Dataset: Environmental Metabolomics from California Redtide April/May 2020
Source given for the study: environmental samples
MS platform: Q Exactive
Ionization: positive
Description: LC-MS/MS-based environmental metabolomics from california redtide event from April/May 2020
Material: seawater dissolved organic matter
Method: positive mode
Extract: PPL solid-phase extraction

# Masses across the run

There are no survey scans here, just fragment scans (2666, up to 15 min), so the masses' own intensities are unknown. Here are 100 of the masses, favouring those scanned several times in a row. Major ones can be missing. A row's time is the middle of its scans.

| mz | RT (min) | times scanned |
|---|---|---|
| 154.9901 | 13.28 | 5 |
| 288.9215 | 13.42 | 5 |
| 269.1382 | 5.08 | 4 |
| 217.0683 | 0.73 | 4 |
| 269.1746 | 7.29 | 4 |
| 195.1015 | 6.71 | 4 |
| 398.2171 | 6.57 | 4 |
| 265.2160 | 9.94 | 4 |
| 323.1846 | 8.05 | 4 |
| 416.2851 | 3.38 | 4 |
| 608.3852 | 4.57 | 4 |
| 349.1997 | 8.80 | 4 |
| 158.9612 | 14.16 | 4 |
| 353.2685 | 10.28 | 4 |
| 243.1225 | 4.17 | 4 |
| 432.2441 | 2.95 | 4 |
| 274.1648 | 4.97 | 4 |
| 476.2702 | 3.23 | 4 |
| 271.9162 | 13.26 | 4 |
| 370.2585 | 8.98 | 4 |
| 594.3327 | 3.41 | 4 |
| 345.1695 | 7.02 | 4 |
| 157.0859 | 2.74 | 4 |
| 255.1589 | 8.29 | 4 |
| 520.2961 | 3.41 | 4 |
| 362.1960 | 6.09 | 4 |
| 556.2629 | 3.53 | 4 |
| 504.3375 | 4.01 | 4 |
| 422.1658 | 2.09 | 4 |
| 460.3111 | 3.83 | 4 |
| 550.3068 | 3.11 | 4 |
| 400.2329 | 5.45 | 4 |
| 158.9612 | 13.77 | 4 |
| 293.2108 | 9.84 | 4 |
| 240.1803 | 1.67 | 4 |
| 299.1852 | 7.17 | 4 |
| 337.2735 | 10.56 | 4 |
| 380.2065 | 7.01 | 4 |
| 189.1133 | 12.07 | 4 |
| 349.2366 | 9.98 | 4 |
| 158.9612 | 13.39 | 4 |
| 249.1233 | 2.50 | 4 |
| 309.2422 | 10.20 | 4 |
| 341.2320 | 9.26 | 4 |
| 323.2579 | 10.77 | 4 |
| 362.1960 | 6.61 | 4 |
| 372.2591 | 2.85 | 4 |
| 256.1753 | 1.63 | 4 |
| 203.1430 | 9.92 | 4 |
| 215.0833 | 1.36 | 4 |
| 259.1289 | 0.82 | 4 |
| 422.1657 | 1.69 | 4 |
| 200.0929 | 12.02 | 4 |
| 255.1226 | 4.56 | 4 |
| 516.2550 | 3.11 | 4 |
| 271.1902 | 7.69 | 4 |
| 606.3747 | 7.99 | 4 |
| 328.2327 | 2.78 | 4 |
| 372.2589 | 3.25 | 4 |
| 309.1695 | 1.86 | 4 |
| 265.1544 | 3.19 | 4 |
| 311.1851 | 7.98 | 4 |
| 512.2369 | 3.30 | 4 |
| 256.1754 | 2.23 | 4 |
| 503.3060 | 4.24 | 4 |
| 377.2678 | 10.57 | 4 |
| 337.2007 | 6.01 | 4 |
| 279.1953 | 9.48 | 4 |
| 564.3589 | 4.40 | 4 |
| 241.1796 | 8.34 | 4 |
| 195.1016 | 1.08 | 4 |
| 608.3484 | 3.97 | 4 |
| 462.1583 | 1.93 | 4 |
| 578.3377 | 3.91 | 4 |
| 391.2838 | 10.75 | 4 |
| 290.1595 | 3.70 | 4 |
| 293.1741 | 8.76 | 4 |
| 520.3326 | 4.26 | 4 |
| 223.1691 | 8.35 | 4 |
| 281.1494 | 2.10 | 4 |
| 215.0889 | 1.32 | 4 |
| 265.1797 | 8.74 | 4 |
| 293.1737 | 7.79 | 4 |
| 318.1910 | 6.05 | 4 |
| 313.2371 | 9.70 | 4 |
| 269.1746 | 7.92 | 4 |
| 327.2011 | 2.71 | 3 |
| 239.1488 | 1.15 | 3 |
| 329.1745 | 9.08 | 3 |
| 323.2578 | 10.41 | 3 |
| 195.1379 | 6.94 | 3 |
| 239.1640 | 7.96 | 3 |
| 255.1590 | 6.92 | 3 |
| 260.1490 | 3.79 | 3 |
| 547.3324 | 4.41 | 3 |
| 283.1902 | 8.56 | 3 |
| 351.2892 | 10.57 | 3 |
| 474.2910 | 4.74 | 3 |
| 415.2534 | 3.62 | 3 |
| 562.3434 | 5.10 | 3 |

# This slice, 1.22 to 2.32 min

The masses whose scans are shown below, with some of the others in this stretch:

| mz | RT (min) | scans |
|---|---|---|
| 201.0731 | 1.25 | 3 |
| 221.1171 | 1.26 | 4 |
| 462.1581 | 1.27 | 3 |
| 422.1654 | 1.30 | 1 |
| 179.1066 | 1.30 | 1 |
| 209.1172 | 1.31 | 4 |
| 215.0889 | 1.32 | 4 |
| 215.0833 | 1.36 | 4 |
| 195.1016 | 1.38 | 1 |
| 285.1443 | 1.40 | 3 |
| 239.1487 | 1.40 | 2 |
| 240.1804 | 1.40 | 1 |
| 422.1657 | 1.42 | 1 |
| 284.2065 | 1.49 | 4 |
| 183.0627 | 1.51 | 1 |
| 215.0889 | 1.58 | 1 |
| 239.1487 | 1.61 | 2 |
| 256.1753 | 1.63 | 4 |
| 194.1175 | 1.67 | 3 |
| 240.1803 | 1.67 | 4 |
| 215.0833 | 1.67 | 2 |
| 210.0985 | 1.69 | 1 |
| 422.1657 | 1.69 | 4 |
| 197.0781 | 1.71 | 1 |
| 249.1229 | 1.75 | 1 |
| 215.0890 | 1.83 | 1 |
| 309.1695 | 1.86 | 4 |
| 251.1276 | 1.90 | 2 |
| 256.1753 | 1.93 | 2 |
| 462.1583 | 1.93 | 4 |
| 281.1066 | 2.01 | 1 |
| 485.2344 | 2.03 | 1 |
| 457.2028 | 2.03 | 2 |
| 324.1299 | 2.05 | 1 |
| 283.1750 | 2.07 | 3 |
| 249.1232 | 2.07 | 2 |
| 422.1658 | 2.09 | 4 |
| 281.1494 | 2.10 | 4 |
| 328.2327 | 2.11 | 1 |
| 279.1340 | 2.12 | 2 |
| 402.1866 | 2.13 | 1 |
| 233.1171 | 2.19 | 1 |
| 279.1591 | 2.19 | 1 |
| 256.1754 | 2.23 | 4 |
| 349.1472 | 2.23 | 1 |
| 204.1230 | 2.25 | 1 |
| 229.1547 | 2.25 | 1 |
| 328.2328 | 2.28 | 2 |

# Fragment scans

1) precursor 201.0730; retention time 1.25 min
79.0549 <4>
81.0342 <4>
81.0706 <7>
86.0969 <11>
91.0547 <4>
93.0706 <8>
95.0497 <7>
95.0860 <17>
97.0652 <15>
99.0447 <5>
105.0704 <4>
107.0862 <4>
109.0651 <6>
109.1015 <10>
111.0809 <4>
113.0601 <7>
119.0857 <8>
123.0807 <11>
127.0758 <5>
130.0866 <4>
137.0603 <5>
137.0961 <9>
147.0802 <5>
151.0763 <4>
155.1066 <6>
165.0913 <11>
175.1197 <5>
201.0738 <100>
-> Fragments with one fitting formula: 91.0547 C7H7+. Commonly read as 91.0547 (benzyl or tropylium), though other structures fit.

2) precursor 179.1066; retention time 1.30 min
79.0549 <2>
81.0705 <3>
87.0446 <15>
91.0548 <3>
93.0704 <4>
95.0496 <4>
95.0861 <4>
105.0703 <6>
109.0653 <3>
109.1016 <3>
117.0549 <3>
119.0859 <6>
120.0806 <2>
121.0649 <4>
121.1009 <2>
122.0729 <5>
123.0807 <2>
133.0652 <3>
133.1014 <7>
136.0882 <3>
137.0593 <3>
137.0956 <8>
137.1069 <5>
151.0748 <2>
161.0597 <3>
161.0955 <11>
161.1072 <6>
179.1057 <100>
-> Neutral losses: H2O to 161.0955, C3H6 to 137.0593, C2H6O to 133.0652, C2H4O2 to 119.0859. Fragments with one fitting formula: 121.0649 C8H9O+, 120.0806 C8H10N+, 119.0859 C9H11+, 109.1016 C8H13+, 109.0653 C7H9O+, 105.0703 C8H9+, 95.0861 C7H11+, 95.0496 C6H7O+, 93.0704 C7H9+, 91.0548 C7H7+, 87.0446 C4H7O2+, 81.0705 C6H9+. Commonly read as 91.0548 (benzyl or tropylium), though other structures fit.

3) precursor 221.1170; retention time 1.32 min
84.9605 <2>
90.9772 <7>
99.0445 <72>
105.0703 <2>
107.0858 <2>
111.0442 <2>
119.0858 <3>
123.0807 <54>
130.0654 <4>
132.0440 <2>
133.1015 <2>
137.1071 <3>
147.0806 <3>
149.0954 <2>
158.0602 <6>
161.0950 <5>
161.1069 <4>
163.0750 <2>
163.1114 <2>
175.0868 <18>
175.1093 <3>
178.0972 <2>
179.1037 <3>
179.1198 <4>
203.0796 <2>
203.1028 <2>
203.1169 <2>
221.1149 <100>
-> Ranked ion formulas (unconfirmed): C13H17O3+, score 0.77. Under C13H17O3+: fragment formulas: 147.0806 C10H11O+, 99.0445 C5H7O2+.

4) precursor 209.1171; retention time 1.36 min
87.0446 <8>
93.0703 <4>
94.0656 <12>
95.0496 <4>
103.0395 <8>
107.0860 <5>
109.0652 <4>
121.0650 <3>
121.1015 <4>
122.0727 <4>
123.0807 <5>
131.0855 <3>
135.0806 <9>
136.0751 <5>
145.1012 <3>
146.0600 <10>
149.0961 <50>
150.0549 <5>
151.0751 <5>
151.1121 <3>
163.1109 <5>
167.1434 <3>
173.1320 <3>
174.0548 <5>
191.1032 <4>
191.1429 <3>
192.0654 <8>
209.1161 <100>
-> Ranked ion formulas (unconfirmed): C12H17O3+, score 0.90. Under C12H17O3+: fragment formulas: 151.1121 C10H15O+, 151.0751 C9H11O2+, 131.0855 C10H11+, 121.0650 C8H9O+, 109.0652 C7H9O+, 107.0860 C8H11+, 103.0395 C4H7O3+, 95.0496 C6H7O+, 93.0703 C7H9+, 87.0446 C4H7O2+.

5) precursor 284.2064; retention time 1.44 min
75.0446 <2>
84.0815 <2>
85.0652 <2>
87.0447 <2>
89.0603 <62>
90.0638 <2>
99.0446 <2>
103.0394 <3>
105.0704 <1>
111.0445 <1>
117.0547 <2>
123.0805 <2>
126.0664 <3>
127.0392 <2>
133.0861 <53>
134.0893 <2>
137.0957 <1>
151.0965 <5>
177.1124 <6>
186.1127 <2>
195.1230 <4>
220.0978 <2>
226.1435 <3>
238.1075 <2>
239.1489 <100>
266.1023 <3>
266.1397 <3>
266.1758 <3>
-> [M+NH4]+ of C12H26O6; best candidate, uncertain: 3,6,9,12,15-Pentaoxaheptadecan-1-ol, CCOCCOCCOCCOCCOCCO. Likely class: Organooxygen compounds.
Possible structures for C12H26O6 [M+NH4]+ (probability):
- 0.53 3,6,9,12,15-Pentaoxaheptadecan-1-ol, CCOCCOCCOCCOCCOCCO
- 0.47 something else
Assigned peaks:
- 89.0603: C4H9O2+
- 151.0965: C6H15O4+ (loss of C6H15NO2)
- 195.1230: C8H19O5+ (loss of C4H11NO)
- 239.1489: C10H23O6+ (loss of C2H7N)

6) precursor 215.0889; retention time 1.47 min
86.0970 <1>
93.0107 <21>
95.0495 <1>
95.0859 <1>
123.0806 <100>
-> Ranked ion formulas (unconfirmed): C8H16NaO5+, score 0.13.

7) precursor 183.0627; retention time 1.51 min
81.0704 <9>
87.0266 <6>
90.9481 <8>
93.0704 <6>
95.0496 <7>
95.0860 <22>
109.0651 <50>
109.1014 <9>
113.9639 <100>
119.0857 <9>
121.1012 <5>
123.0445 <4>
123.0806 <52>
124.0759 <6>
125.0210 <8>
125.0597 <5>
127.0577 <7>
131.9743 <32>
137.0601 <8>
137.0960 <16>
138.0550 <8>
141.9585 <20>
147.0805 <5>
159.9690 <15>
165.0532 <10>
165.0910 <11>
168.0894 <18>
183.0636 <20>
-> Ion C7H12NaO4+, likely [M+Na]+ of C7H12O4; structure open. Much of the strong signal is not assigned to this ion.

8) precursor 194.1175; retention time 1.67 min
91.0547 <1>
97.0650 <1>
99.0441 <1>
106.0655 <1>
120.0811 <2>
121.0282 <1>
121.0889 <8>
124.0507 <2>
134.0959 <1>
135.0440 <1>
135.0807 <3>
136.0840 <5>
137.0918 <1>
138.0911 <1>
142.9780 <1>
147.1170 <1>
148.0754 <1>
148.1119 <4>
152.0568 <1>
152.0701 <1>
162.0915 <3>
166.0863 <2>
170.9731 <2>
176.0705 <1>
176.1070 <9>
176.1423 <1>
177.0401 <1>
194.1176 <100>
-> Ion C11H16NO2+, likely [M+H]+ of C11H15NO2; structure open.
Assigned peaks:
- 91.0547: C7H7+ (loss of C4H9NO2)
- 97.0650: C6H9O+ (loss of C5H7NO)
- 99.0441: C5H7O2+ (loss of C6H9N)
- 106.0655: C7H8N+ (loss of C4H8O2)
- 120.0811: C8H10N+ (loss of C3H6O2)
- 121.0282: C7H5O2+ (loss of C4H11N)
- 134.0959: C9H12N+ (loss of C2H4O2)
- 135.0440: C8H7O2+ (loss of C3H9N)
- 148.0754: C9H10NO+ (loss of C2H6O)
- 148.1119: C10H14N+ (loss of CH2O2)
- 152.0701: C8H10NO2+ (loss of C3H6)
- 162.0915: C10H12NO+ (loss of CH4O)
- 166.0863: C9H12NO2+ (loss of C2H4)
- 176.1070: C11H14NO+ (loss of H2O)
- 194.1176: C11H16NO2+ precursor

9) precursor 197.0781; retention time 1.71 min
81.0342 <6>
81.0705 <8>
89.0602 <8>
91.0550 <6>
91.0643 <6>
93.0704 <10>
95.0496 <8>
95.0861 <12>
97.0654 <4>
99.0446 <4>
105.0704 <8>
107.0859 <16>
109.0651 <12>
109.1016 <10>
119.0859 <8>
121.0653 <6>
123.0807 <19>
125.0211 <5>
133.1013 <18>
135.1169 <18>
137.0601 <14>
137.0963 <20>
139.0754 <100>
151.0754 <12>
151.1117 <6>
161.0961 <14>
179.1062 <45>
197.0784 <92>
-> Ion C8H14NaO4+, likely [M+Na]+ of C8H14O4; structure open.
Assigned peaks:
- 81.0342: C5H5O+
- 81.0705: C6H9+ (loss of C2H5NaO4)
- 89.0602: C4H9O2+ (loss of C4H5NaO2)
- 91.0550: C7H7+
- 93.0704: C7H9+
- 95.0496: C6H7O+
- 95.0861: C7H11+ (loss of CH3NaO4)
- 97.0654: C6H9O+ (loss of C2H5NaO3)
- 99.0446: C5H7O2+ (loss of C3H7NaO2)
- 105.0704: C8H9+
- 109.0651: C7H9O+
- 121.0653: C8H9O+
- 125.0211: C4H6NaO3+ (loss of C4H8O)
- 137.0601: C8H9O2+
- 139.0754: C8H11O2+
- 197.0784: C8H14NaO4+ precursor

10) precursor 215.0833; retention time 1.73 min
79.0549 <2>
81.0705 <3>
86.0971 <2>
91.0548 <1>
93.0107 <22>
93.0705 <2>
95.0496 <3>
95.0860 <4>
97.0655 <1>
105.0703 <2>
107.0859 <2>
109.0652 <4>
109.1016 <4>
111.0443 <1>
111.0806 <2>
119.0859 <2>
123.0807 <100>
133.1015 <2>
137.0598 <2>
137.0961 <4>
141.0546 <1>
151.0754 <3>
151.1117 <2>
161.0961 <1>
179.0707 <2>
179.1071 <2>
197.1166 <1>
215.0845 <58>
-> Ranked ion formulas (unconfirmed): C11H16ClO2+, score 0.40.

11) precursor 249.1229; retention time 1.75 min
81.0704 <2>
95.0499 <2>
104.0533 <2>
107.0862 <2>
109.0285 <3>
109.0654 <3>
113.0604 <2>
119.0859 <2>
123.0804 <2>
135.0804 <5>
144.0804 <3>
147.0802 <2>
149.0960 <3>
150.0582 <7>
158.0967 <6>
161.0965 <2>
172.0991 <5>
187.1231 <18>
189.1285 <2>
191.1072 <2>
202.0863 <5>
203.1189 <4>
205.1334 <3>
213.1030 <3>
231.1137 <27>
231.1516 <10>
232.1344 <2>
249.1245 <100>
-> Ion C13H17N2O3+, likely [M+H]+ of C13H16N2O3; structure open.
Assigned peaks:
- 81.0704: C6H9+ (loss of C7H8N2O3)
- 95.0499: C6H7O+ (loss of C7H10N2O2)
- 107.0862: C8H11+ (loss of C5H6N2O3)
- 109.0285: C6H5O2+ (loss of C7H12N2O)
- 109.0654: C7H9O+ (loss of C6H8N2O2)
- 113.0604: C6H9O2+ (loss of C7H8N2O)
- 119.0859: C9H11+ (loss of C4H6N2O3)
- 144.0804: C10H10N+ (loss of C3H7NO3)
- 147.0802: C10H11O+ (loss of C3H6N2O2)
- 158.0967: C11H12N+ (loss of C2H5NO3)
- 161.0965: C11H13O+ (loss of C2H4N2O2)
- 172.0991: C11H12N2+•
- 187.1231: C12H15N2+ (loss of CH2O3)
- 191.1072: C12H15O2+ (loss of CH2N2O)
- 202.0863: C12H12NO2+ (loss of CH5NO)
- 203.1189: C12H15N2O+ (loss of CH2O2)
- 205.1334: C12H17N2O+ (loss of CO2)
- 213.1030: C13H13N2O+ (loss of 2 H2O)
- 231.1137: C13H15N2O2+ (loss of H2O)
- 249.1245: C13H17N2O3+ precursor

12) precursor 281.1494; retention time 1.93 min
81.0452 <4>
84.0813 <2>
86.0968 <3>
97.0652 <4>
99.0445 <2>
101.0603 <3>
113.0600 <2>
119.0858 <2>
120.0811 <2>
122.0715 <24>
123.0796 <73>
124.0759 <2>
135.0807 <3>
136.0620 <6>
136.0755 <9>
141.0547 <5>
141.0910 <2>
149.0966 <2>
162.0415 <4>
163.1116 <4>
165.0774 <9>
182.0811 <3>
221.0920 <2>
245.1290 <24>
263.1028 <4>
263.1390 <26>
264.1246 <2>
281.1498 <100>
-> Ion formula C14H21N2O4+; adduct and structure open. This scan alone may not settle the call.

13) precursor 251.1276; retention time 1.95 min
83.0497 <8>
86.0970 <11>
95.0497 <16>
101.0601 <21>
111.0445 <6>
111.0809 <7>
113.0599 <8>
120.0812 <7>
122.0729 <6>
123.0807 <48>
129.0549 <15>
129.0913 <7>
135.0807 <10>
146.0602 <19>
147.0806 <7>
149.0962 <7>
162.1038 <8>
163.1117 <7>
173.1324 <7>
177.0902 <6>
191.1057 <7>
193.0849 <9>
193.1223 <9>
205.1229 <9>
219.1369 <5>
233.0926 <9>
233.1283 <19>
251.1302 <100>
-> Neutral losses: CH2O2 to 205.1229. Fragments with one fitting formula: 163.1117 C11H15O+, 129.0913 C7H13O2+, 129.0549 C6H9O3+, 120.0812 C8H10N+, 113.0599 C6H9O2+, 111.0809 C7H11O+, 111.0445 C6H7O2+, 101.0601 C5H9O2+, 95.0497 C6H7O+, 86.0970 C5H12N+, 83.0497 C5H7O+. Commonly read as 86.0970 (leucine or isoleucine immonium), though other structures fit.

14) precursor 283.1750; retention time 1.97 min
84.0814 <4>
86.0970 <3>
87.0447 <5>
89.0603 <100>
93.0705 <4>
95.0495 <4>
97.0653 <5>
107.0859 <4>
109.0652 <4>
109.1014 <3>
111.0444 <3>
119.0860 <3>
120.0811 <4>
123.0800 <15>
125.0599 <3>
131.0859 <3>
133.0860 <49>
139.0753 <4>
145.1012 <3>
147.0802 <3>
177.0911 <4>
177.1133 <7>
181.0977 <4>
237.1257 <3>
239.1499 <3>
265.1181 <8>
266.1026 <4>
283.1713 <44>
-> Likely Hexaethylene glycol, OCCOCCOCCOCCOCCOCCO (C12H26O7, [M+H]+).
Possible structures for C12H26O7 [M+H]+ (probability):
- 0.79 Hexaethylene glycol, OCCOCCOCCOCCOCCOCCO
- 0.21 something else
Assigned peaks:
- 87.0447: C4H7O2+
- 89.0603: C4H9O2+ (*CCOCCO)
- 97.0653: C6H9O+
- 107.0859: C8H11+
- 109.0652: C7H9O+
- 139.0753: C8H11O2+
- 177.1133: C8H17O4+ (*CCOCCOCCOCCO)

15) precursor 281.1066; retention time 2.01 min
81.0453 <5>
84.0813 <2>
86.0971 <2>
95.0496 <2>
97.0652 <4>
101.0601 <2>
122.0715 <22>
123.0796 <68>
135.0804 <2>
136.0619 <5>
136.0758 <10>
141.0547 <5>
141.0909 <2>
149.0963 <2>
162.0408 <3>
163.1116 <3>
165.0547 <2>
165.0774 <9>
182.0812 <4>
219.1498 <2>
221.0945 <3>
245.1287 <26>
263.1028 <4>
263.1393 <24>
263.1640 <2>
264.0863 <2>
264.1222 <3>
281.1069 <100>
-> Best ion formula, uncertain: C12H17N4O2S+.
Possible structures (probability):
- 0.37 Cc1ncc(Cn2c(C)c(CCO)sc2=O)c(N)n1 as [M+H]+
- 0.09 Cc1ncc(C[n+]2csc(C(O)CO)c2C)c(N)n1 as [M]+
- 0.54 something else
Assigned peaks:
- 81.0453: C4H5N2+
- 97.0652: C6H9O+ (loss of C6H8N4OS)
- 122.0715: C6H8N3+ (loss of C6H9NO2S)
- 136.0758: C8H10NO+ (loss of C4H7N3OS)
- 165.0774: C7H9N4O+ (loss of C5H8OS)
- 281.1069: C12H17N4O2S+ precursor

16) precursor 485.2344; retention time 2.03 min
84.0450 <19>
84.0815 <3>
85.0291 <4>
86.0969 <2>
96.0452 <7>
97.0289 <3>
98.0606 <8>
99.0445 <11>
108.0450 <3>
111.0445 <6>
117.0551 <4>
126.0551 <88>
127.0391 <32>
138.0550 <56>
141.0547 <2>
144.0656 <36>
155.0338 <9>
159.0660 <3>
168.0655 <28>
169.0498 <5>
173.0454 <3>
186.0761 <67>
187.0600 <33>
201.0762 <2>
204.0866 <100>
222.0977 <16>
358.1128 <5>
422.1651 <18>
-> Ranked ion formulas (unconfirmed): C19H37N2O12+, score 0.14. Fragments with one fitting formula: 168.0655 C8H10NO3+, 144.0656 C6H10NO3+, 138.0550 C7H8NO2+, 127.0391 C6H7O3+, 126.0551 C6H8NO2+, 111.0445 C6H7O2+, 99.0445 C5H7O2+, 98.0606 C5H8NO+, 84.0450 C4H6NO+. Commonly read as 84.0450 (glutamate or glutamine fragment), though other structures fit.

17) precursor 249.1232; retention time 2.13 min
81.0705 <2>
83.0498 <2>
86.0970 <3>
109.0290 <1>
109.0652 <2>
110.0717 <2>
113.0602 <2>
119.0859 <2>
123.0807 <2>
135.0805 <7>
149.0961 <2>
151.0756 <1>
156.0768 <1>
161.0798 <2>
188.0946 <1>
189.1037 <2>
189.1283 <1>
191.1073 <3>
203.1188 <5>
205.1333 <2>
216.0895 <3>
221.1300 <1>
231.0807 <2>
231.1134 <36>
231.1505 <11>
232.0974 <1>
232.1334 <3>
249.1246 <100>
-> Ion formula C13H17N2O3+; adduct and structure open.
Assigned peaks:
- 81.0705: C6H9+ (loss of C7H8N2O3)
- 83.0498: C5H7O+ (loss of C8H10N2O2)
- 86.0970: C5H12N+ (loss of C8H5NO3)
- 109.0652: C7H9O+ (loss of C6H8N2O2)
- 113.0602: C6H9O2+ (loss of C7H8N2O)
- 119.0859: C9H11+ (loss of C4H6N2O3)
- 151.0756: C9H11O2+ (loss of C4H6N2O)
- 191.1073: C12H15O2+ (loss of CH2N2O)
- 203.1188: C12H15N2O+ (loss of CH2O2)
- 205.1333: C12H17N2O+ (loss of CO2)
- 231.1134: C13H15N2O2+ (loss of H2O)
- 232.0974: C13H14NO3+ (loss of NH3)
- 249.1246: C13H17N2O3+ precursor

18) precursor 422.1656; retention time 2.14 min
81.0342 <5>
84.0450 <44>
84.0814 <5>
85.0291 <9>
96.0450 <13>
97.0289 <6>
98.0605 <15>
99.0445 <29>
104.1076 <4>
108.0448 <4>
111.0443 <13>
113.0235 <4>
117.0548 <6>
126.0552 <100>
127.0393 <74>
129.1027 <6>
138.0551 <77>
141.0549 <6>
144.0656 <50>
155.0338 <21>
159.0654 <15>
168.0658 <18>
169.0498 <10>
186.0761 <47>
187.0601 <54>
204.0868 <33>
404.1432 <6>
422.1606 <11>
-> Ion formula C17H28NO11+; adduct and structure open.
Assigned peaks:
- 81.0342: C5H5O+
- 84.0450: C4H6NO+
- 84.0814: C5H10N+
- 85.0291: C4H5O2+
- 96.0450: C5H6NO+
- 97.0289: C5H5O2+
- 98.0605: C5H8NO+
- 99.0445: C5H7O2+
- 104.1076: C5H14NO+
- 108.0448: C6H6NO+
- 111.0443: C6H7O2+
- 117.0548: C5H9O3+
- 126.0552: C6H8NO2+
- 127.0393: C6H7O3+
- 138.0551: C7H8NO2+
- 141.0549: C7H9O3+
- 144.0656: C6H10NO3+
- 155.0338: C7H7O4+
- 159.0654: C7H11O4+
- 168.0658: C8H10NO3+
- 169.0498: C8H9O4+
- 186.0761: C8H12NO4+
- 187.0601: C8H11O5+
- 204.0868: C8H14NO5+

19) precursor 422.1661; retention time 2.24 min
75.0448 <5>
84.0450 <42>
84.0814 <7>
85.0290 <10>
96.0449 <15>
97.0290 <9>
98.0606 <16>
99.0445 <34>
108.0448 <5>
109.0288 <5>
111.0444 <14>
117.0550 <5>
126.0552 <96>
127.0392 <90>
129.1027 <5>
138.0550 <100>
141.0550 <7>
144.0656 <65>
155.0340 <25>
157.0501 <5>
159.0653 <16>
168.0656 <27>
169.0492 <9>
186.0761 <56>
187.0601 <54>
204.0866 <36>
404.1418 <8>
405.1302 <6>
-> Ion formula C17H28NO11+; adduct and structure open. Likely class: Organooxygen compounds.
Assigned peaks:
- 75.0448: C3H7O2+
- 84.0450: C4H6NO+
- 84.0814: C5H10N+
- 85.0290: C4H5O2+
- 96.0449: C5H6NO+
- 97.0290: C5H5O2+
- 98.0606: C5H8NO+
- 99.0445: C5H7O2+
- 108.0448: C6H6NO+
- 109.0288: C6H5O2+
- 111.0444: C6H7O2+
- 117.0550: C5H9O3+
- 126.0552: C6H8NO2+
- 127.0392: C6H7O3+
- 138.0550: C7H8NO2+
- 141.0550: C7H9O3+
- 144.0656: C6H10NO3+
- 155.0340: C7H7O4+
- 157.0501: C7H9O4+
- 159.0653: C7H11O4+
- 168.0656: C8H10NO3+
- 169.0492: C8H9O4+
- 186.0761: C8H12NO4+
- 187.0601: C8H11O5+
- 204.0866: C8H14NO5+

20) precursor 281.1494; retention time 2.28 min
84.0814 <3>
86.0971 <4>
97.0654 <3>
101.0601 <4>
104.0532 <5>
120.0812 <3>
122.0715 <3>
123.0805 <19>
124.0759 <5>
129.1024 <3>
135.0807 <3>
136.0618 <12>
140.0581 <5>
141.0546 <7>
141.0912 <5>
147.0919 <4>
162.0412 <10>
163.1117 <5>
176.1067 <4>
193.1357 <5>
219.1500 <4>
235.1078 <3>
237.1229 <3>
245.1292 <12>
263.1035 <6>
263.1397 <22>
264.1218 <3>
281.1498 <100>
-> Best ion formula, uncertain: C14H21N2O4+.
Assigned peaks:
- 84.0814: C5H10N+ (loss of C9H11NO4)
- 86.0971: C5H12N+ (loss of C9H9NO4)
- 97.0654: C6H9O+ (loss of C8H12N2O3)
- 101.0601: C5H9O2+ (loss of C9H12N2O2)
- 120.0812: C8H10N+ (loss of C6H11NO4)
- 124.0759: C7H10NO+ (loss of C7H11NO3)
- 129.1024: C6H13N2O+ (loss of C8H8O3)
- 140.0581: C6H8N2O2+•
- 141.0546: C7H9O3+ (loss of C7H12N2O)
- 141.0912: C8H13O2+ (loss of C6H8N2O2)
- 147.0919: C9H11N2+ (loss of C5H10O4)
- 163.1117: C11H15O+ (loss of C3H6N2O3)
- 176.1067: C11H14NO+ (loss of C3H7NO3)
- 219.1500: C13H19N2O+ (loss of CH2O3)
- 235.1078: C12H15N2O3+ (loss of C2H6O)
- 245.1292: C14H17N2O2+ (loss of 2 H2O)
- 263.1397: C14H19N2O3+ (loss of H2O)
- 281.1498: C14H21N2O4+ precursor

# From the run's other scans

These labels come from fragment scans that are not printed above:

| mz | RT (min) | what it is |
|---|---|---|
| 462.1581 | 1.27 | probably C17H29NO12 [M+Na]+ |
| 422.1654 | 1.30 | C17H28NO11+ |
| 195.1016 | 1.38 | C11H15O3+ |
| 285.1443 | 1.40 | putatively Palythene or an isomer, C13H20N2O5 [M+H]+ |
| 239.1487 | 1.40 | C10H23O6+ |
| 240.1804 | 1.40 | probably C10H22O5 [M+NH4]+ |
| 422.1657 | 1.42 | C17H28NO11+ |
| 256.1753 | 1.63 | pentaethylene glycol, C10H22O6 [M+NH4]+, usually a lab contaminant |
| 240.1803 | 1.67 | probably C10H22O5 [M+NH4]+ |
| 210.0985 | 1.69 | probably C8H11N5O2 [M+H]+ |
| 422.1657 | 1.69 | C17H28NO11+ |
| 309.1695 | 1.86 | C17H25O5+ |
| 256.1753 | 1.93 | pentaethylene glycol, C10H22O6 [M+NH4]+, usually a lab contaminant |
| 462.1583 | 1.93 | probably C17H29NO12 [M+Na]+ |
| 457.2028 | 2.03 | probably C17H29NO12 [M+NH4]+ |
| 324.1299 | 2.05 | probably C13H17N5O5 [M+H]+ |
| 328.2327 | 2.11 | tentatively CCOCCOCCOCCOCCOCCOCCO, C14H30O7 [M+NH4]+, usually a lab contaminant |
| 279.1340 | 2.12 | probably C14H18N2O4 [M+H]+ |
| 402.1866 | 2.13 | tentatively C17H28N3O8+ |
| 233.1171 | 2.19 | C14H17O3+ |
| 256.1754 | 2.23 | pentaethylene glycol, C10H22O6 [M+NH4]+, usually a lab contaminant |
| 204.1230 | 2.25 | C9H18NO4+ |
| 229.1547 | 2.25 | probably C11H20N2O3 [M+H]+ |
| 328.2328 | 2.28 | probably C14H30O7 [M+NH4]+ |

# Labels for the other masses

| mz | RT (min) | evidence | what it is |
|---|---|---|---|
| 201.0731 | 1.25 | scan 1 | no label |
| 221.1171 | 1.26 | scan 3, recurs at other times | no label (perhaps background, or a peak's tail) |
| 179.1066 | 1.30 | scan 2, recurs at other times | no label (perhaps background, or a peak's tail) |
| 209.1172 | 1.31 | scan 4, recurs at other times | no label (perhaps background, or a peak's tail) |
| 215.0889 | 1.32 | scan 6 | no label |
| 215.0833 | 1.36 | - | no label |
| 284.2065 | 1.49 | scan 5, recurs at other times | tentatively 3,6,9,12,15-Pentaoxaheptadecan-1-ol, C12H26O6 [M+NH4]+, usually a lab contaminant (perhaps background, or a peak's tail) |
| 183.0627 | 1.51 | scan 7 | probably C7H12O4 [M+Na]+ (the spectrum may be mixed) |
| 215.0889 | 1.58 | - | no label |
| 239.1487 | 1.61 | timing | probably [M+H]+ of the molecule that gives 256.1753 (pentaethylene glycol), usually a lab contaminant |
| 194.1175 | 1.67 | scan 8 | probably C11H15NO2 [M+H]+ |
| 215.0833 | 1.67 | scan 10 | no label |
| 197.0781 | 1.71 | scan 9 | probably C8H14O4 [M+Na]+ |
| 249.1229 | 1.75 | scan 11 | probably C13H16N2O3 [M+H]+ |
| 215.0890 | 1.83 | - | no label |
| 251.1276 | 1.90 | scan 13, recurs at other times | no label (perhaps background, or a peak's tail) |
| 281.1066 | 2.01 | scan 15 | tentatively C12H17N4O2S+ |
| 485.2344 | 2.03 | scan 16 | no label |
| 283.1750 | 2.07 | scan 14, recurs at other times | likely Hexaethylene glycol, C12H26O7 [M+H]+, usually a lab contaminant (perhaps background, or a peak's tail) |
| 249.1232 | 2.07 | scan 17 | C13H17N2O3+ |
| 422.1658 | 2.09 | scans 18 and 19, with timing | probably [M+H-H2O]+ of the molecule that gives 457.2028 (C17H29NO12) |
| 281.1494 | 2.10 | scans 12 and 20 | probably C14H21N2O4+ |
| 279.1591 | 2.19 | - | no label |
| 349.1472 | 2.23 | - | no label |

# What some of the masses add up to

- At 1.63 min, 2 masses probably come from one molecule, pentaethylene glycol (C10H22O6), usually a lab contaminant: 256.1753 [M+NH4]+ and 239.1487 [M+H]+.
- At 2.03 min, 2 masses probably come from one molecule, C17H29NO12: 457.2028 [M+NH4]+ and 422.1658 [M+H-H2O]+.